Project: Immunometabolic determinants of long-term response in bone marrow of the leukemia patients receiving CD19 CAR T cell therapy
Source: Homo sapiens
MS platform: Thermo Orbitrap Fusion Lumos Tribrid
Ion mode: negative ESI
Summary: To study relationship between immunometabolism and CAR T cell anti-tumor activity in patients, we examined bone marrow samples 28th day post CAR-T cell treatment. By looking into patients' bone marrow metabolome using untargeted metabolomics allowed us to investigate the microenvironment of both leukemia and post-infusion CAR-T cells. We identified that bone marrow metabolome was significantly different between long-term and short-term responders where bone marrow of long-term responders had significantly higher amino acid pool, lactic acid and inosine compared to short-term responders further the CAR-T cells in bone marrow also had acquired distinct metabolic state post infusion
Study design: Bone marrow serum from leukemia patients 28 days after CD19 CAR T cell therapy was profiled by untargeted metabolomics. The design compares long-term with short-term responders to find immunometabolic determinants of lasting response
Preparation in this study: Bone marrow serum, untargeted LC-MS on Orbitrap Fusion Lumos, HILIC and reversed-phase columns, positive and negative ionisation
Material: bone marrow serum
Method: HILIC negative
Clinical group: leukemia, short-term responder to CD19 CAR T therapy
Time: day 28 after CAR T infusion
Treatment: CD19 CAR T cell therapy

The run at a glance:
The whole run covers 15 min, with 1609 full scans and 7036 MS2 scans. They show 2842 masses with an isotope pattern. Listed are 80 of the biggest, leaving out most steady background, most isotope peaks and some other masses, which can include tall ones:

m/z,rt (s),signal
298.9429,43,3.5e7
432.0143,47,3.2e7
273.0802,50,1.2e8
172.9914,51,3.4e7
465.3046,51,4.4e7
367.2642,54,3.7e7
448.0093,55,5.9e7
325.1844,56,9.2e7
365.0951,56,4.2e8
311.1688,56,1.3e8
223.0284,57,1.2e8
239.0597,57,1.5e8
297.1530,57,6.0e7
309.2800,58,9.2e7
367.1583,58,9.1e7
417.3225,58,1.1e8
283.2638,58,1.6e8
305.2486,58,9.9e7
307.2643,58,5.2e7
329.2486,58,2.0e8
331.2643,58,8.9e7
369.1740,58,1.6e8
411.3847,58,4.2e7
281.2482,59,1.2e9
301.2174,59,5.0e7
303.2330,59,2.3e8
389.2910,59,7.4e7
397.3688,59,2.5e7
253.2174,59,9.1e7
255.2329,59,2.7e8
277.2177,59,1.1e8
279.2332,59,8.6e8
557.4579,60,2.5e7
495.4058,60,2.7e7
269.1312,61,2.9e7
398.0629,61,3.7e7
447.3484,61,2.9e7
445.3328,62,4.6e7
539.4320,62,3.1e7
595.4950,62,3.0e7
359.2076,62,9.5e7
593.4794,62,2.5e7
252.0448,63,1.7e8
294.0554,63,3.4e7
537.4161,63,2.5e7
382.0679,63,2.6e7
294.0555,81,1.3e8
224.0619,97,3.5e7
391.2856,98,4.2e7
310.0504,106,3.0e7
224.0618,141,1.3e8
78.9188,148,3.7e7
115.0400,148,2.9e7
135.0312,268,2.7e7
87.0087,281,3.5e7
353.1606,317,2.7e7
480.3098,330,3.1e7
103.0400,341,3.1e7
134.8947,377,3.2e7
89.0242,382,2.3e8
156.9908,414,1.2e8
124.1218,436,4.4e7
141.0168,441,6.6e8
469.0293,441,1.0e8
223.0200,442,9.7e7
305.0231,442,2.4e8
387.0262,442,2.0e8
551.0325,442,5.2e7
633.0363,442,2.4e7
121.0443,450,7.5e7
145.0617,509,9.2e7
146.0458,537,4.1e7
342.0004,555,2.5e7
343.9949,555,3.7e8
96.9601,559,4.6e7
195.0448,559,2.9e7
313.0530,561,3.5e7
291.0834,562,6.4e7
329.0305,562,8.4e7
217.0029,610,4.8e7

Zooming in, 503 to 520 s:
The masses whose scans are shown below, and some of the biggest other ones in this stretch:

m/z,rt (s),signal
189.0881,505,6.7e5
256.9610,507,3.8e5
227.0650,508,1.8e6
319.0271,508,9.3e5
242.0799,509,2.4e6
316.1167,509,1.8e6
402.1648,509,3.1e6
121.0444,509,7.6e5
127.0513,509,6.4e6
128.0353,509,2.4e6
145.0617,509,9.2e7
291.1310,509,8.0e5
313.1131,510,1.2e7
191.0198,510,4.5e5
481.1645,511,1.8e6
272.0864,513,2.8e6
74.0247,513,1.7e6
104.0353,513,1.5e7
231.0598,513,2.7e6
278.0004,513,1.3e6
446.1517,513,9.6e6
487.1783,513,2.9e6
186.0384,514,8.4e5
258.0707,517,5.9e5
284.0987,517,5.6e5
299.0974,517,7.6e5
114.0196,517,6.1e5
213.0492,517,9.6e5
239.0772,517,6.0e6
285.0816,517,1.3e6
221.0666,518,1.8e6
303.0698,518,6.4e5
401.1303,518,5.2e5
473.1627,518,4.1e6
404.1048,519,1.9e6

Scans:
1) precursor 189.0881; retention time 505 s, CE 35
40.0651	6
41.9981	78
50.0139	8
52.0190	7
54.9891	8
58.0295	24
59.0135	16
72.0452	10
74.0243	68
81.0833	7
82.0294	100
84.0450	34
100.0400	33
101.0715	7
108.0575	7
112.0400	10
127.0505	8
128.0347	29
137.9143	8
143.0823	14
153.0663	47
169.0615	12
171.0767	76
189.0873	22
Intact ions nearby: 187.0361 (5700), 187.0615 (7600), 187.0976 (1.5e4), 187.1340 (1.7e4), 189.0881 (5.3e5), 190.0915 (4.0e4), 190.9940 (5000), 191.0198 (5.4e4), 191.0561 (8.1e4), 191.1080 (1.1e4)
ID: Ion formula C7H13N2O4-; adduct and structure open. Class: Carboxylic acids and derivatives.

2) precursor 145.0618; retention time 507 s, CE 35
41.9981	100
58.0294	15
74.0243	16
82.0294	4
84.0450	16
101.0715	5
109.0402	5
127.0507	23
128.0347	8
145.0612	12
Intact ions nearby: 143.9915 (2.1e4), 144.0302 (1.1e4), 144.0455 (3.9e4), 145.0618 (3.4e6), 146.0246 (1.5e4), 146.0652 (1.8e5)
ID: Level 2: Glutamine | C5H10N2O3 | [M-H]- | N=C(O)CCC(N)C(=O)O. (Organic acids and derivatives > Carboxylic acids and derivatives)

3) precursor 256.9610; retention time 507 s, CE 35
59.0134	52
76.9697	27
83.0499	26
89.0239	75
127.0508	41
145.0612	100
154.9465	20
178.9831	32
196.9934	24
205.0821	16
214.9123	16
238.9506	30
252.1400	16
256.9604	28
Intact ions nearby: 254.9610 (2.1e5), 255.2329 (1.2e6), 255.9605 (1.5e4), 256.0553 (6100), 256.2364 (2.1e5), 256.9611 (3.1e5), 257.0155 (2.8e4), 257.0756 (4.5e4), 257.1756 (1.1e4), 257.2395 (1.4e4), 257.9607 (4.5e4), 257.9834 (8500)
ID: Reads as inorganic or metal-containing ion. This scan alone may not settle the call. The spectrum may be mixed.

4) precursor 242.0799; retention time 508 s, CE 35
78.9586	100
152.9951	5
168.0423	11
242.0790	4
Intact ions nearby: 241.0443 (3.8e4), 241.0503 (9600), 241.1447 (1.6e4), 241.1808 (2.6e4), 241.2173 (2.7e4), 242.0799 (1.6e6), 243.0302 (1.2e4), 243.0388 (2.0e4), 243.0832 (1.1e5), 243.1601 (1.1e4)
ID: Ion formula C7H17NO6P-; adduct and structure open.

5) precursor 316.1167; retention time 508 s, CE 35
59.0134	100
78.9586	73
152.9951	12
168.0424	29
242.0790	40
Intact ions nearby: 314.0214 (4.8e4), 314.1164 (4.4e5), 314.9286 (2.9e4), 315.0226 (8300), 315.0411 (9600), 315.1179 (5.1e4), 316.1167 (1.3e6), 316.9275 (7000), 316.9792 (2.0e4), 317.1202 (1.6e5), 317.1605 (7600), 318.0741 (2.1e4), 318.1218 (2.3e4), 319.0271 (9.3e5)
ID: Peaks explained: 78.9586 O3P-, 59.0134 C2H3O2-. Ion formula C10H23NO8P-; adduct and structure open. Class: Glycerophospholipids.

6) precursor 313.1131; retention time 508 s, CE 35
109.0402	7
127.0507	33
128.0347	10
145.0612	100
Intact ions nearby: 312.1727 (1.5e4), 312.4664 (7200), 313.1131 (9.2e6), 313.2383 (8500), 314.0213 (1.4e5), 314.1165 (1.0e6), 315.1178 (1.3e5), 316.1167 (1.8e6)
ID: Appears at about the same time as scan 2, and together they fit one molecule, C5H10N2O3, as [M-H]- there and [2M+Na-2H]- here. That would make the ion C10H18N4NaO6-.

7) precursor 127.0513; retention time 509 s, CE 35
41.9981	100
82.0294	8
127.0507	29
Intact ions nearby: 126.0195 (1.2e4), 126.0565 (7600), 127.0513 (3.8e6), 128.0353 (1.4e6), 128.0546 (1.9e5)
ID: Appears at about the same time as scan 2, whose fragments include this mass, so it may be a piece broken off in the ion source. From this scan alone: Fragment formulas: 82.0294 C4H4NO-, 41.9981 CNO-. Ion formula C5H7N2O2-; adduct and structure open.

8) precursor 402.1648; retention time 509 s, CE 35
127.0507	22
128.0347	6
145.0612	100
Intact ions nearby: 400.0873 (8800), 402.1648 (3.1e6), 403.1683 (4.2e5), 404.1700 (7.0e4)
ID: Formula C18H24F3N3O4 ([M-H]-), rings plus double bonds: 7. No structure assigned.

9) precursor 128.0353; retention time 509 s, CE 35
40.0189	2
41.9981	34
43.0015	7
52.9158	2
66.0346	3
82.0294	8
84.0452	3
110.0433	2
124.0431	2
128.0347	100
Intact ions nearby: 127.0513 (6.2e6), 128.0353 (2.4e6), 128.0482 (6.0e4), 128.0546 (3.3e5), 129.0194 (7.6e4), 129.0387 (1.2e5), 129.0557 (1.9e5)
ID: Ion formula C5H6NO3-; adduct and structure open. Class: Carboxylic acids and derivatives.

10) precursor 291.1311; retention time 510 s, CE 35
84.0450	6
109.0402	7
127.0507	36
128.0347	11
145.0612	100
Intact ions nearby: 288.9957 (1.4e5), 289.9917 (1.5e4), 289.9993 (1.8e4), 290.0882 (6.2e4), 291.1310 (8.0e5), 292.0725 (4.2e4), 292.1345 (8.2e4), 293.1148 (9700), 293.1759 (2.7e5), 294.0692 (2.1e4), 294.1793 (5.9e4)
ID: Comes out with scan 2, and the two masses fit one molecule, C5H10N2O3, as [M-H]- there and [2M-H]- here. The ion is then C10H19N4O6-.

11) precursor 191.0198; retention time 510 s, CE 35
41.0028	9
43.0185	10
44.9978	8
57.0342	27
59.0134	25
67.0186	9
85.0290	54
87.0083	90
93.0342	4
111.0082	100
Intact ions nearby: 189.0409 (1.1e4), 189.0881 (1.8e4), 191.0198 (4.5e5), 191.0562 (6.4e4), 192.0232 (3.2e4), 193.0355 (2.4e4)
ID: Peaks explained: 111.0082 C5H3O3-, 87.0083 C3H3O3-, 85.0290 C4H5O2-. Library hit: Citric acid; C6H8O7; [M-H]-; C(=O)(O)C(O)(CC(=O)O)CC(=O)O. (Organic acids and derivatives > Carboxylic acids and derivatives)

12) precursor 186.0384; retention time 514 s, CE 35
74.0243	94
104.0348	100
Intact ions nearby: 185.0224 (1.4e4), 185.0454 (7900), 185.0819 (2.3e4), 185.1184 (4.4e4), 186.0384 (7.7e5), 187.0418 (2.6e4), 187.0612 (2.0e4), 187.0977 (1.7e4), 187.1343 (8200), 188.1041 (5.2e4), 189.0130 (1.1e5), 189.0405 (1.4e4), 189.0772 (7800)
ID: C5H9NNaO5-; most likely C4H9NO3 as [M-H+HCOONa]-. No structure assigned. This ion alone may not settle the call.

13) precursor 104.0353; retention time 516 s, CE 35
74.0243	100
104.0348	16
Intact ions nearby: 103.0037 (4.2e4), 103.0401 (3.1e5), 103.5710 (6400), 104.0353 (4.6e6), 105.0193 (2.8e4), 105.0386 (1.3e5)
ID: [M-H]- of C3H7NO3: SERINE, NC(CO)C(=O)O. Class: Carboxylic acids and derivatives.
Possible structures for C3H7NO3 [M-H]- (probability): SERINE, NC(CO)C(=O)O (0.91); not listed (0.09)

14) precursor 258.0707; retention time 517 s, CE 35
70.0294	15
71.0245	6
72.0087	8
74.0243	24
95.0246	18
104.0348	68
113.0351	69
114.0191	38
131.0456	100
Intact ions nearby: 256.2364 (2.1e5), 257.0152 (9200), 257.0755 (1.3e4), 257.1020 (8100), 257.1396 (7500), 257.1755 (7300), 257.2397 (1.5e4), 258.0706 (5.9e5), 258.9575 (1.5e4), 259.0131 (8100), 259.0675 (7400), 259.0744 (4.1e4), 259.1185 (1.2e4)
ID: Fragments with one fitting formula: 114.0191 C4H4NO3-, 113.0351 C4H5N2O2-, 104.0348 C3H6NO3-, 95.0246 C4H3N2O-, 74.0243 C2H4NO2-. Possible markers: 74.0243 (glycinate).

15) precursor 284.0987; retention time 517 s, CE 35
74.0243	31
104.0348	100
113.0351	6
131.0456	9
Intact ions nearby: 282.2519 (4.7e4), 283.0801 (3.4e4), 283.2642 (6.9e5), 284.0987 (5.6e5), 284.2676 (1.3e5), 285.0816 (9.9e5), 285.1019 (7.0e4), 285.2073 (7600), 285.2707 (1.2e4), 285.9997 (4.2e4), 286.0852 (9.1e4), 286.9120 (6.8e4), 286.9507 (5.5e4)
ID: Losses from the precursor: C6H12O6 to 104.0348. Fragments with one fitting formula: 104.0348 C3H6NO3-, 74.0243 C2H4NO2-. Possible markers: 74.0243 (glycinate). Formula candidates: C9H18NO9-, score 0.88.

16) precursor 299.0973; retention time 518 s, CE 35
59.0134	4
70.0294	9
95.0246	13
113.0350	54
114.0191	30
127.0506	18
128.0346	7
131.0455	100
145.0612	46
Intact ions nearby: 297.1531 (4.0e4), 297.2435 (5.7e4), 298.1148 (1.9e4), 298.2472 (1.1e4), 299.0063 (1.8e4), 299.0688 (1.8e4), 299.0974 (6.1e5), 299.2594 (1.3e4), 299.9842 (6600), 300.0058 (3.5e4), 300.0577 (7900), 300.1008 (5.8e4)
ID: Fragments with one fitting formula: 145.0612 C5H9N2O3-, 127.0506 C5H7N2O2-, 114.0191 C4H4NO3-, 113.0350 C4H5N2O2-, 95.0246 C4H3N2O-.

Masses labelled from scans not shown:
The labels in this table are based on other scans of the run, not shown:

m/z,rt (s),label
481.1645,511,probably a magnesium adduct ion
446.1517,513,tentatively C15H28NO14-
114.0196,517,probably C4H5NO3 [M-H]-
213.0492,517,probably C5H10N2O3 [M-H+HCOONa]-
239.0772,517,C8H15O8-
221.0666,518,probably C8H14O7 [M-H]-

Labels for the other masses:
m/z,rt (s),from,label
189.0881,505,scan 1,C7H13N2O4-
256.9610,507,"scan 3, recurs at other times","probably an inorganic or metal-containing ion (perhaps background, or a peak's tail)"
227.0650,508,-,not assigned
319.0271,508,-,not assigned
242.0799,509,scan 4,C7H17NO6P-
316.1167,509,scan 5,C10H23NO8P-
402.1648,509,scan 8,probably C18H24F3N3O4 [M-H]-
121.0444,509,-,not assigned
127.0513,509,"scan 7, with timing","C5H7N2O2-, probably an in-source fragment of the molecule that gives 145.0617 (putatively Glutamine)"
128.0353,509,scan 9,C5H6NO3-
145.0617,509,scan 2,"putatively Glutamine, C5H10N2O3 [M-H]-"
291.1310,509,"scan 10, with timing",probably [2M-H]- of the molecule that gives 145.0617 (putatively Glutamine)
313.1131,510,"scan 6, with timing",probably [2M+Na-2H]- of the molecule that gives 145.0617 (putatively Glutamine)
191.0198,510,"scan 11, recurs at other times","putatively Citric acid, C6H8O7 [M-H]- (perhaps background, or a peak's tail)"
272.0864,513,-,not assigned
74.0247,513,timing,probably an in-source fragment of the molecule that gives 104.0353 (SERINE)
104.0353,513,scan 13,"SERINE, C3H7NO3 [M-H]-"
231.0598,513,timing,probably [2M+Na-2H]- of the molecule that gives 104.0353 (SERINE)
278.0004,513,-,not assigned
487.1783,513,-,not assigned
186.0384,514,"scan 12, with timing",probably [M-H+CH3COONa]- of the molecule that gives 104.0353 (SERINE)
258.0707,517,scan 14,not assigned
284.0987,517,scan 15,not assigned
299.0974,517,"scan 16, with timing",probably [M+CH3COO]- of the molecule that gives 239.0772 (C8H16O8)
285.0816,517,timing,probably [M+HCOO]- of the molecule that gives 239.0772 (C8H16O8)
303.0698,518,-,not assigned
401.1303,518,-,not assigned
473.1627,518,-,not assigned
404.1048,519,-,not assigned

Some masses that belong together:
- At 509 s, 4 masses probably come from one molecule, putatively Glutamine (C5H10N2O3): 145.0617 [M-H]-, 291.1310 [2M-H]-, 313.1131 [2M+Na-2H]- and 127.0513 fragment.
- At 513 s, 4 masses probably come from one molecule, SERINE (C3H7NO3): 104.0353 [M-H]-, 186.0384 [M-H+CH3COONa]-, 231.0598 [2M+Na-2H]- and 74.0247 fragment.
- At 517 s, 3 masses probably come from one molecule, C8H16O8: 239.0772 [M-H]-, 285.0816 [M+HCOO]- and 299.0974 [M+CH3COO]-.